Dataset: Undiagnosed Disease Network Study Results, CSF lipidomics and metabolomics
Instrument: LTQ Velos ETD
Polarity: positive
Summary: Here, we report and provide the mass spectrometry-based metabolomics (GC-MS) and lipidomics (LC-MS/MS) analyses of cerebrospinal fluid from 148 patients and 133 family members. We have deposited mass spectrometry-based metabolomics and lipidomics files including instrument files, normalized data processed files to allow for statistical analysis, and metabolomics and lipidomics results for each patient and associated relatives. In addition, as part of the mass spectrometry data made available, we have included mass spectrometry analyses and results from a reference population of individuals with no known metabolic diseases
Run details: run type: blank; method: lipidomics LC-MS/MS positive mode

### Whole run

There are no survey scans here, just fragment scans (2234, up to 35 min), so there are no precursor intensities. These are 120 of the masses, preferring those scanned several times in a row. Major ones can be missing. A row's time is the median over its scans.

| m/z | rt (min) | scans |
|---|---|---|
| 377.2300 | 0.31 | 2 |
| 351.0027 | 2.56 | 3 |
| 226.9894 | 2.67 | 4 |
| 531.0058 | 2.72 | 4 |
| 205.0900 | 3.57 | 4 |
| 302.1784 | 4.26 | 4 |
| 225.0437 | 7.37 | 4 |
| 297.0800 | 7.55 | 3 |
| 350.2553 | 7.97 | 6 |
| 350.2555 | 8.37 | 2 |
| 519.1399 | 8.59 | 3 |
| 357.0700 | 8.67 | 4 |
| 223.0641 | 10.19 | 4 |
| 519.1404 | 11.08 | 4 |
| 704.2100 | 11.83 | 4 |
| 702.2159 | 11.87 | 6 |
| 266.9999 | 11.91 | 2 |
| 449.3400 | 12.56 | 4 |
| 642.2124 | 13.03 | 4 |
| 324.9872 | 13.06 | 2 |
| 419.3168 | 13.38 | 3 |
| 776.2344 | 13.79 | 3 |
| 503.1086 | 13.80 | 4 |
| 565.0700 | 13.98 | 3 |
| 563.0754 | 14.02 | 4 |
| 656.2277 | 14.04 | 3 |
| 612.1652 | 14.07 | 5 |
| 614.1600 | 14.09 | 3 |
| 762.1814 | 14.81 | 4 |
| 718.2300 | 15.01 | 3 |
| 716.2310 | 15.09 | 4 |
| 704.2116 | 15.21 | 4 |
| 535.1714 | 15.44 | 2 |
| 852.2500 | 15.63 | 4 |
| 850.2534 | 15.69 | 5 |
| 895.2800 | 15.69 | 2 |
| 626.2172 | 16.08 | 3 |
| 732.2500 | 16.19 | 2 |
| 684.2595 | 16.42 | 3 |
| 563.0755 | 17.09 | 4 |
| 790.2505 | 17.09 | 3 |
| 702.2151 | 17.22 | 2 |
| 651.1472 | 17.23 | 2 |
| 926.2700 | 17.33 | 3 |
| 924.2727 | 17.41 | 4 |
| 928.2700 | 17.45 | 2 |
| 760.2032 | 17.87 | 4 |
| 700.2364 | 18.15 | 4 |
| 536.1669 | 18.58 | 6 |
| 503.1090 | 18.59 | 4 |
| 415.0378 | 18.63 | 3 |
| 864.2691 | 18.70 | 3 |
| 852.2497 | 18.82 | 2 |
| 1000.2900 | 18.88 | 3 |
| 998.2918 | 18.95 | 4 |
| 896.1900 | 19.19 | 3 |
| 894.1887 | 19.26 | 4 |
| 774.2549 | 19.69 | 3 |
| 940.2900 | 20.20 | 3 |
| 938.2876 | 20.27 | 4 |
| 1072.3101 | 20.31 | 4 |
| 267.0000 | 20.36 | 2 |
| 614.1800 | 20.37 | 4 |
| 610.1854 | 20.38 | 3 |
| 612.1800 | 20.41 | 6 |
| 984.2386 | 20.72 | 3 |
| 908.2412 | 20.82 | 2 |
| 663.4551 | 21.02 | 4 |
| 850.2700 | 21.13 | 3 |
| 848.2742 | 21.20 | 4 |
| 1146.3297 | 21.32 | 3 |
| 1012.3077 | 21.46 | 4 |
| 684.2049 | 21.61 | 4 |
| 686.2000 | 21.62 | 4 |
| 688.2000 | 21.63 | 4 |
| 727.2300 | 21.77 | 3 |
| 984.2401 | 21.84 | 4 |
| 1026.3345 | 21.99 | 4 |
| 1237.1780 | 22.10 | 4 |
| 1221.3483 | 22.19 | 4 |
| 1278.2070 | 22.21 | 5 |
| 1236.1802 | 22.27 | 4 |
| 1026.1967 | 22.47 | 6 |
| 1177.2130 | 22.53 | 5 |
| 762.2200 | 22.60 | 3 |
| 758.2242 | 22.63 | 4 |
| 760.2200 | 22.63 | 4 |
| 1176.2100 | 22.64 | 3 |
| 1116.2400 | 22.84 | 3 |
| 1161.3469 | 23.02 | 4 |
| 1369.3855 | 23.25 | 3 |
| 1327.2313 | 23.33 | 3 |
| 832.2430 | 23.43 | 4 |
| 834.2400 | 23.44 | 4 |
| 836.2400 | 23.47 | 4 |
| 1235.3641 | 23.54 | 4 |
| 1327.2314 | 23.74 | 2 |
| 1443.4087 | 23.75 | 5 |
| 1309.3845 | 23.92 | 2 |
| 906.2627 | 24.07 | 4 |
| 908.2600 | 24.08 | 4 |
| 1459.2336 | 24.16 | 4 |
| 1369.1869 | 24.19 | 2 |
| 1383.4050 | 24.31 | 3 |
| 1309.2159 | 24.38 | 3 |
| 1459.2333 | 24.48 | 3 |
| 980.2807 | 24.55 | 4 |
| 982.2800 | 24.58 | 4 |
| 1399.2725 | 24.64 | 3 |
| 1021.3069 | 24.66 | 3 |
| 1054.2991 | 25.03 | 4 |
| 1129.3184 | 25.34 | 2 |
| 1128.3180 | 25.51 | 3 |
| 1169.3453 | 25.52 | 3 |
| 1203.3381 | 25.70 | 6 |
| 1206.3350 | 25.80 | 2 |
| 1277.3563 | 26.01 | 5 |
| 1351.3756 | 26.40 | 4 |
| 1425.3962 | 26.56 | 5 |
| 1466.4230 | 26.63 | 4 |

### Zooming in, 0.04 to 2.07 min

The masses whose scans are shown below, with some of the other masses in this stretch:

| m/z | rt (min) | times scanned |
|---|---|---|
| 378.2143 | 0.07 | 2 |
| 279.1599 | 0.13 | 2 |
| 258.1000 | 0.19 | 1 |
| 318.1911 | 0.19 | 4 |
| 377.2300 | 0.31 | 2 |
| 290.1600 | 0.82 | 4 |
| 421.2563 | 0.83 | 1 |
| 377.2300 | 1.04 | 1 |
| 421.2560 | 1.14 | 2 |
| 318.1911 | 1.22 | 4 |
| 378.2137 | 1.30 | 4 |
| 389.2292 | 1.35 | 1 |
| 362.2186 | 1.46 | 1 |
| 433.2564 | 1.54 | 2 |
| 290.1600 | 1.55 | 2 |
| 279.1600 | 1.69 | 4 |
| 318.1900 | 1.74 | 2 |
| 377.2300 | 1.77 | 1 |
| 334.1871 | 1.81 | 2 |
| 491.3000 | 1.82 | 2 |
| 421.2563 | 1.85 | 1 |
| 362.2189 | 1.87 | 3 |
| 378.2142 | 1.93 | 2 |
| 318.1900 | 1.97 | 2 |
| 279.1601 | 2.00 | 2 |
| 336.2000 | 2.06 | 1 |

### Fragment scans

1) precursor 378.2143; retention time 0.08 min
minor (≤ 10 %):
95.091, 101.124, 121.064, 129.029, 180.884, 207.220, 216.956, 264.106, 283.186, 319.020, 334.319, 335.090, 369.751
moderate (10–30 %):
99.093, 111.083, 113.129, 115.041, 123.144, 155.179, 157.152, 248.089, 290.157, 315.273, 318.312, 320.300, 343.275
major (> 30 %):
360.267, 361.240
Best ion formula, uncertain: C17H32NO8+. This scan alone may not settle the call.

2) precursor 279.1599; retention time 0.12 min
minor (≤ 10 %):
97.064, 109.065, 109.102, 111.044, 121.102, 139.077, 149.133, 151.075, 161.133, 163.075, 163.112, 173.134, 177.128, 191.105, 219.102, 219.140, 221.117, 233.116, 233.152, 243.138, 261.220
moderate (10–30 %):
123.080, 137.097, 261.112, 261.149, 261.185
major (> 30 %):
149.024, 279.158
Likely formula C16H22O4 ([M+H]+, ion C16H23O4+). Estimated probability 0.84.
Fragment ions: 279.158 precursor | 261.149 C16H21O3+ (H2O lost) | 243.138 C16H19O2+ (2 H2O lost) | 233.152 C15H21O2+ (CH2O2 lost) | 233.116 C14H17O3+ (C2H6O lost) | 221.117 C13H17O3+ (C3H6O lost) | 219.140 C14H19O2+ (C2H4O2 lost) | 219.102 C13H15O3+ (C3H8O lost) | 177.128 C12H17O+ | 173.134 C13H17+ | 163.112 C11H15O+ | 163.075 C10H11O2+ | 161.133 C12H17+ | 151.075 C9H11O2+ | 149.133 C11H17+ | 149.024 C8H5O3+ | 139.077 C8H11O2+ | 137.097 C9H13O+ | 123.080 C8H11O+ | 121.102 C9H13+ | 111.044 C6H7O2+ | 109.102 C8H13+ | 109.065 C7H9O+ | 97.064 C6H9O+
Chance of each structure for C16H22O4 [M+H]+: Dibutyl phthalate, CCCCOC(=O)c1ccccc1C(=O)OCCCC: 0.13 | not listed: 0.87

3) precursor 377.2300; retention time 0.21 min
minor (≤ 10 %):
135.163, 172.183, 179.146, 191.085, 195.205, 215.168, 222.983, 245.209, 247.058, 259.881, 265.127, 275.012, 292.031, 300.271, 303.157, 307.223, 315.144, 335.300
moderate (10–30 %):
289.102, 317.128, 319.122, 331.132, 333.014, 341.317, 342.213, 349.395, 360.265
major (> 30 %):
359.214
Best ion formula, uncertain: C20H34NaO5+. This scan alone may not settle the call.

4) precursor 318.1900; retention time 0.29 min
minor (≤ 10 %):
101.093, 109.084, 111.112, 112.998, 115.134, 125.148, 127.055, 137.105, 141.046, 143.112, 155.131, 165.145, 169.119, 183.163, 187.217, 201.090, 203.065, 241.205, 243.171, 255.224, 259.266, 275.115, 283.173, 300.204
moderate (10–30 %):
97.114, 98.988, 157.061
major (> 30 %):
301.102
The ion is C15H28NO6+. This scan alone may not settle the call. Much of the strong signal is not assigned to this ion.

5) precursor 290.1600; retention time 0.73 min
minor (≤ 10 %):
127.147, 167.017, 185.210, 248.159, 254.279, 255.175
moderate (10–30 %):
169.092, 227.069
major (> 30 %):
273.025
The ion is C13H24NO6+. This scan alone may not settle the call. Much of the strong signal is not assigned to this ion.

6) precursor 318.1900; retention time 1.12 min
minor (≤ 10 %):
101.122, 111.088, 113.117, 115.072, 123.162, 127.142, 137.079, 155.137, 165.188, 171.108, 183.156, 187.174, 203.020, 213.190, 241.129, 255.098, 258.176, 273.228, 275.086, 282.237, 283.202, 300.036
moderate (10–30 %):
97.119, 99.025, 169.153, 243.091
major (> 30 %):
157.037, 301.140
The ion is C15H28NO6+. This scan alone may not settle the call. Much of the strong signal is not assigned to this ion.

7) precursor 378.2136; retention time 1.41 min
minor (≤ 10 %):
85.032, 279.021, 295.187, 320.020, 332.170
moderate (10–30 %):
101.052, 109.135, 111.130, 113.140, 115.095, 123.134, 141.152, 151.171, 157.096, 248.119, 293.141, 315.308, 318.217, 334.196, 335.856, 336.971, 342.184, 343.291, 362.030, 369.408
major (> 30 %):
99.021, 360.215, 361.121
Best ion formula, uncertain: C17H32NO8+. This scan alone may not settle the call. Much of the strong signal is not assigned to this ion.

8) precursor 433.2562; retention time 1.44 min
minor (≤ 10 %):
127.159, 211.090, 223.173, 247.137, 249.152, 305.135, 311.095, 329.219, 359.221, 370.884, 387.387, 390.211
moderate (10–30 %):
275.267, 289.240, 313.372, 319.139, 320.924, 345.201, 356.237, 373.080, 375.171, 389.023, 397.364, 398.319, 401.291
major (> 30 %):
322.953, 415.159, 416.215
Best ion formula, uncertain: C25H37O6+. This scan alone may not settle the call. Much of the strong signal is not assigned to this ion.

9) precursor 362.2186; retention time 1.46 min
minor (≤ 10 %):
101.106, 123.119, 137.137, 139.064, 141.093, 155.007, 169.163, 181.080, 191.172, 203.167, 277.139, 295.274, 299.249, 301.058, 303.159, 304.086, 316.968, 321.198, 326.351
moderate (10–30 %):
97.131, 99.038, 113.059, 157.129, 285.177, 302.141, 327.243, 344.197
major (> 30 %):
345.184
The ion is C17H32NO7+. This scan alone may not settle the call. Much of the strong signal is not assigned to this ion.

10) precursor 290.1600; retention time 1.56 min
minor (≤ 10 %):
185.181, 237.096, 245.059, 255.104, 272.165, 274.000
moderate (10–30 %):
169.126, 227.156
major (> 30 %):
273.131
Best ion formula, uncertain: C13H24NO6+. This scan alone may not settle the call. Estimated probability 0.82.
Fragment ions: 273.131 C13H21O6+ (NH3 lost)

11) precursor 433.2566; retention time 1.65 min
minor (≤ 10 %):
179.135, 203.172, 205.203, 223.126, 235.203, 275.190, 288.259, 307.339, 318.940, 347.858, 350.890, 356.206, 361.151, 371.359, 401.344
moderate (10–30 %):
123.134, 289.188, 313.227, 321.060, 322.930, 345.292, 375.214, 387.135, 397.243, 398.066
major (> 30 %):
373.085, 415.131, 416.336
Best ion formula, uncertain: C25H37O6+. This scan alone may not settle the call. Much of the strong signal is not assigned to this ion.

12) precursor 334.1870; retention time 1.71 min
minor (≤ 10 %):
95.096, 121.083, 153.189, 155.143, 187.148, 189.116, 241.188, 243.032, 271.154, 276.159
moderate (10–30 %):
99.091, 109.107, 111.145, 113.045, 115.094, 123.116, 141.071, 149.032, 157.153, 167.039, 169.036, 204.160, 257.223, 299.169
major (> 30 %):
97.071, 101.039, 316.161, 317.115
Small ions: 141.071 C11H9+, 101.039 C8H5+, 99.091 C5H11N2+.

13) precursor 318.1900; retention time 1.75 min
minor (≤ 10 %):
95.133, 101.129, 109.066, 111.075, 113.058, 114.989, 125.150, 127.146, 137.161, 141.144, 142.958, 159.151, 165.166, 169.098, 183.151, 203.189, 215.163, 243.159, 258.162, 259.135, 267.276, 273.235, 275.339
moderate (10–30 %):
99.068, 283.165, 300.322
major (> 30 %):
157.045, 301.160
The ion is C15H28NO6+. This scan alone may not settle the call.

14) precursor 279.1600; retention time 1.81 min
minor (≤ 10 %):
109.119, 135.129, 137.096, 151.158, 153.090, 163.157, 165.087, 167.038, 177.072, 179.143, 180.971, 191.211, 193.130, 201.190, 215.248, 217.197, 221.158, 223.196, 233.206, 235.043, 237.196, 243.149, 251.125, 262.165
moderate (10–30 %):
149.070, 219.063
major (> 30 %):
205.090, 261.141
The ion is C16H23O4+. This scan alone may not settle the call. Much of the strong signal is not assigned to this ion.

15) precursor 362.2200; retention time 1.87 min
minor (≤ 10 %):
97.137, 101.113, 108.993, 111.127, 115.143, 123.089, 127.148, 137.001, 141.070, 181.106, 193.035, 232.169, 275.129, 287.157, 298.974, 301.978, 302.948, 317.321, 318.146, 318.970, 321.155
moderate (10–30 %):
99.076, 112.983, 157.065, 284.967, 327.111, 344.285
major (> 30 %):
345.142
Best ion formula, uncertain: C17H32NO7+. This scan alone may not settle the call. Much of the strong signal is not assigned to this ion.

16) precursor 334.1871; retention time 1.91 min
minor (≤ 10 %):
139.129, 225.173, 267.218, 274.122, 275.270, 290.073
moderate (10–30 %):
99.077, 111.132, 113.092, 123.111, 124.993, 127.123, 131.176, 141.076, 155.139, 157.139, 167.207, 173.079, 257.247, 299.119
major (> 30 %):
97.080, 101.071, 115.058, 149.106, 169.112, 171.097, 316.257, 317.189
Small ions: 127.123 C7H15N2+, 101.071 C4H9N2O+.

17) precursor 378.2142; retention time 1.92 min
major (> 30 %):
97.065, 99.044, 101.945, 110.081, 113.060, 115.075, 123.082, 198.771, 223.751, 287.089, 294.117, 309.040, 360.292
Best ion formula, uncertain: C17H32NO8+. This scan alone may not settle the call. Estimated probability 0.75.
Fragment ions: 294.117 C11H20NO8+ (C6H12 lost) | 123.082 C8H11O+ | 115.075 C6H11O2+ | 113.060 C6H9O2+ | 99.044 C5H7O2+ | 97.065 C6H9O+

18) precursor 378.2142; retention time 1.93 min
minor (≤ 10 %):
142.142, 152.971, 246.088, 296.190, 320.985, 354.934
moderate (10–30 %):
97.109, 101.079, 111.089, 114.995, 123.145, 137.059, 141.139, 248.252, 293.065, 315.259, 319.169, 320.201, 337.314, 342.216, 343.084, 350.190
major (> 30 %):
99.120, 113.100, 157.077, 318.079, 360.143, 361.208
Best ion formula, uncertain: C17H32NO8+. This scan alone may not settle the call. Much of the strong signal is not assigned to this ion.

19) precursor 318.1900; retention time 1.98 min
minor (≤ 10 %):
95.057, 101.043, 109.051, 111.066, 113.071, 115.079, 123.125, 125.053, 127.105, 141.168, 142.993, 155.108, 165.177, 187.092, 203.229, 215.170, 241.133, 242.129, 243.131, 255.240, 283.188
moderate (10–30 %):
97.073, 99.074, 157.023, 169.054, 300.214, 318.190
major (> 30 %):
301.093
The ion is C15H28NO6+. This scan alone may not settle the call. Much of the strong signal is not assigned to this ion.

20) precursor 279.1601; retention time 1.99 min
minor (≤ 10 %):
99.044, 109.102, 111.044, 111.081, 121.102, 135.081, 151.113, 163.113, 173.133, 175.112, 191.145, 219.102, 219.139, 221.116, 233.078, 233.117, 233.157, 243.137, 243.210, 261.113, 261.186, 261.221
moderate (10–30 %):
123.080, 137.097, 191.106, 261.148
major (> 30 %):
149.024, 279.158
Likely formula C16H22O4 ([M+H]+, ion C16H23O4+). Estimated probability 0.84.
Fragment ions: 279.158 precursor | 261.148 C16H21O3+ (H2O lost) | 243.137 C16H19O2+ (2 H2O lost) | 233.117 C14H17O3+ (C2H6O lost) | 221.116 C13H17O3+ (C3H6O lost) | 219.139 C14H19O2+ (C2H4O2 lost) | 219.102 C13H15O3+ (C3H8O lost) | 191.145 C13H19O+ (C3H4O3 lost) | 191.106 C12H15O2+ (C4H8O2 lost) | 175.112 C12H15O+ | 173.133 C13H17+ | 163.113 C11H15O+ | 151.113 C10H15O+ | 149.024 C8H5O3+ | 137.097 C9H13O+ | 135.081 C9H11O+ | 123.080 C8H11O+ | 121.102 C9H13+ | 111.081 C7H11O+ | 111.044 C6H7O2+ | 109.102 C8H13+ | 99.044 C5H7O2+
Chance of each structure for C16H22O4 [M+H]+: Dibutyl phthalate, CCCCOC(=O)c1ccccc1C(=O)OCCCC: 0.16 | Octyl hydrogen phthalate, CCCCCCCCOC(=O)c1ccccc1C(=O)O: 0.04 | bis(prop-1-ynyl) decanedioate, CC#COC(=O)CCCCCCCCC(=O)OC#CC: 0.03 | not listed: 0.77

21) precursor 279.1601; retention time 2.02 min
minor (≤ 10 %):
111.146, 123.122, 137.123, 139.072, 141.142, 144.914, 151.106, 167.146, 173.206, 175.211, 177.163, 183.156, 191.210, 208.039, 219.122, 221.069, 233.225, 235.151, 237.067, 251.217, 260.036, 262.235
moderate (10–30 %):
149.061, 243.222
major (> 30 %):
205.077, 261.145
The ion is C16H23O4+. This scan alone may not settle the call. Much of the strong signal is not assigned to this ion.

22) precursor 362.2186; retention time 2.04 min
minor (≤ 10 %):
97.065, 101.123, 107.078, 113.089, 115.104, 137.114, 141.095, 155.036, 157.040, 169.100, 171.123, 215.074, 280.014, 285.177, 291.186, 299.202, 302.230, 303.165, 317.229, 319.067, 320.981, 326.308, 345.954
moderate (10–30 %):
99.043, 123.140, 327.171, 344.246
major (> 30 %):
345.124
The ion is C17H32NO7+. This scan alone may not settle the call. Much of the strong signal is not assigned to this ion.

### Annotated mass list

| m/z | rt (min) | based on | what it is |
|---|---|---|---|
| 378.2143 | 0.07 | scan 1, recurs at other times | tentatively C17H32NO8+ (perhaps background, or a peak's tail) |
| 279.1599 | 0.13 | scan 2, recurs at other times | probably C16H22O4 [M+H]+ (perhaps background, or a peak's tail) |
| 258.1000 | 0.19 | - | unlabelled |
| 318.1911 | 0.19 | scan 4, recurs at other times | probably C15H28NO6+ (the spectrum may be mixed) (perhaps background, or a peak's tail) |
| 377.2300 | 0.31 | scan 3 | tentatively C20H34NaO5+ |
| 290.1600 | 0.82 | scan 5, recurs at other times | probably C13H24NO6+ (the spectrum may be mixed) (perhaps background, or a peak's tail) |
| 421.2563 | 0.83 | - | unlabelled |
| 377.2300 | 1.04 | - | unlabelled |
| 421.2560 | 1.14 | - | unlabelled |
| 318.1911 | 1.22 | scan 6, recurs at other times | probably C15H28NO6+ (the spectrum may be mixed) (perhaps background, or a peak's tail) |
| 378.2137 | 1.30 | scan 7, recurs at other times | tentatively C17H32NO8+ (the spectrum may be mixed) (perhaps background, or a peak's tail) |
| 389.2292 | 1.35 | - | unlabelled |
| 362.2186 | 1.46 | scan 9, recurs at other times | probably C17H32NO7+ (the spectrum may be mixed) (perhaps background, or a peak's tail) |
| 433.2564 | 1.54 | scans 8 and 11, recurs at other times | tentatively C25H37O6+ (the spectrum may be mixed) (perhaps background, or a peak's tail) |
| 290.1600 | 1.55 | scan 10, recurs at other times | tentatively C13H24NO6+ (perhaps background, or a peak's tail) |
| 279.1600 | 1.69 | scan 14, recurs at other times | probably C16H23O4+ (the spectrum may be mixed) (perhaps background, or a peak's tail) |
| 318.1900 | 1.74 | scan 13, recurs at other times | probably C15H28NO6+ (perhaps background, or a peak's tail) |
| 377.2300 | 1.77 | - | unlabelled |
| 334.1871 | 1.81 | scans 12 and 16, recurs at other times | unlabelled (perhaps background, or a peak's tail) |
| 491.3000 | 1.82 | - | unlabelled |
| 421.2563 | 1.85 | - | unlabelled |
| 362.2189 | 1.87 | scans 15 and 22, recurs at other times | tentatively C17H32NO7+ (the spectrum may be mixed) (perhaps background, or a peak's tail) |
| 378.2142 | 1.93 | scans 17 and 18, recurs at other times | tentatively C17H32NO8+ (perhaps background, or a peak's tail) |
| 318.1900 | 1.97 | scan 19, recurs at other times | probably C15H28NO6+ (the spectrum may be mixed) (perhaps background, or a peak's tail) |
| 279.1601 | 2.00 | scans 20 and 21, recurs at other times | probably C16H22O4 [M+H]+ (perhaps background, or a peak's tail) |
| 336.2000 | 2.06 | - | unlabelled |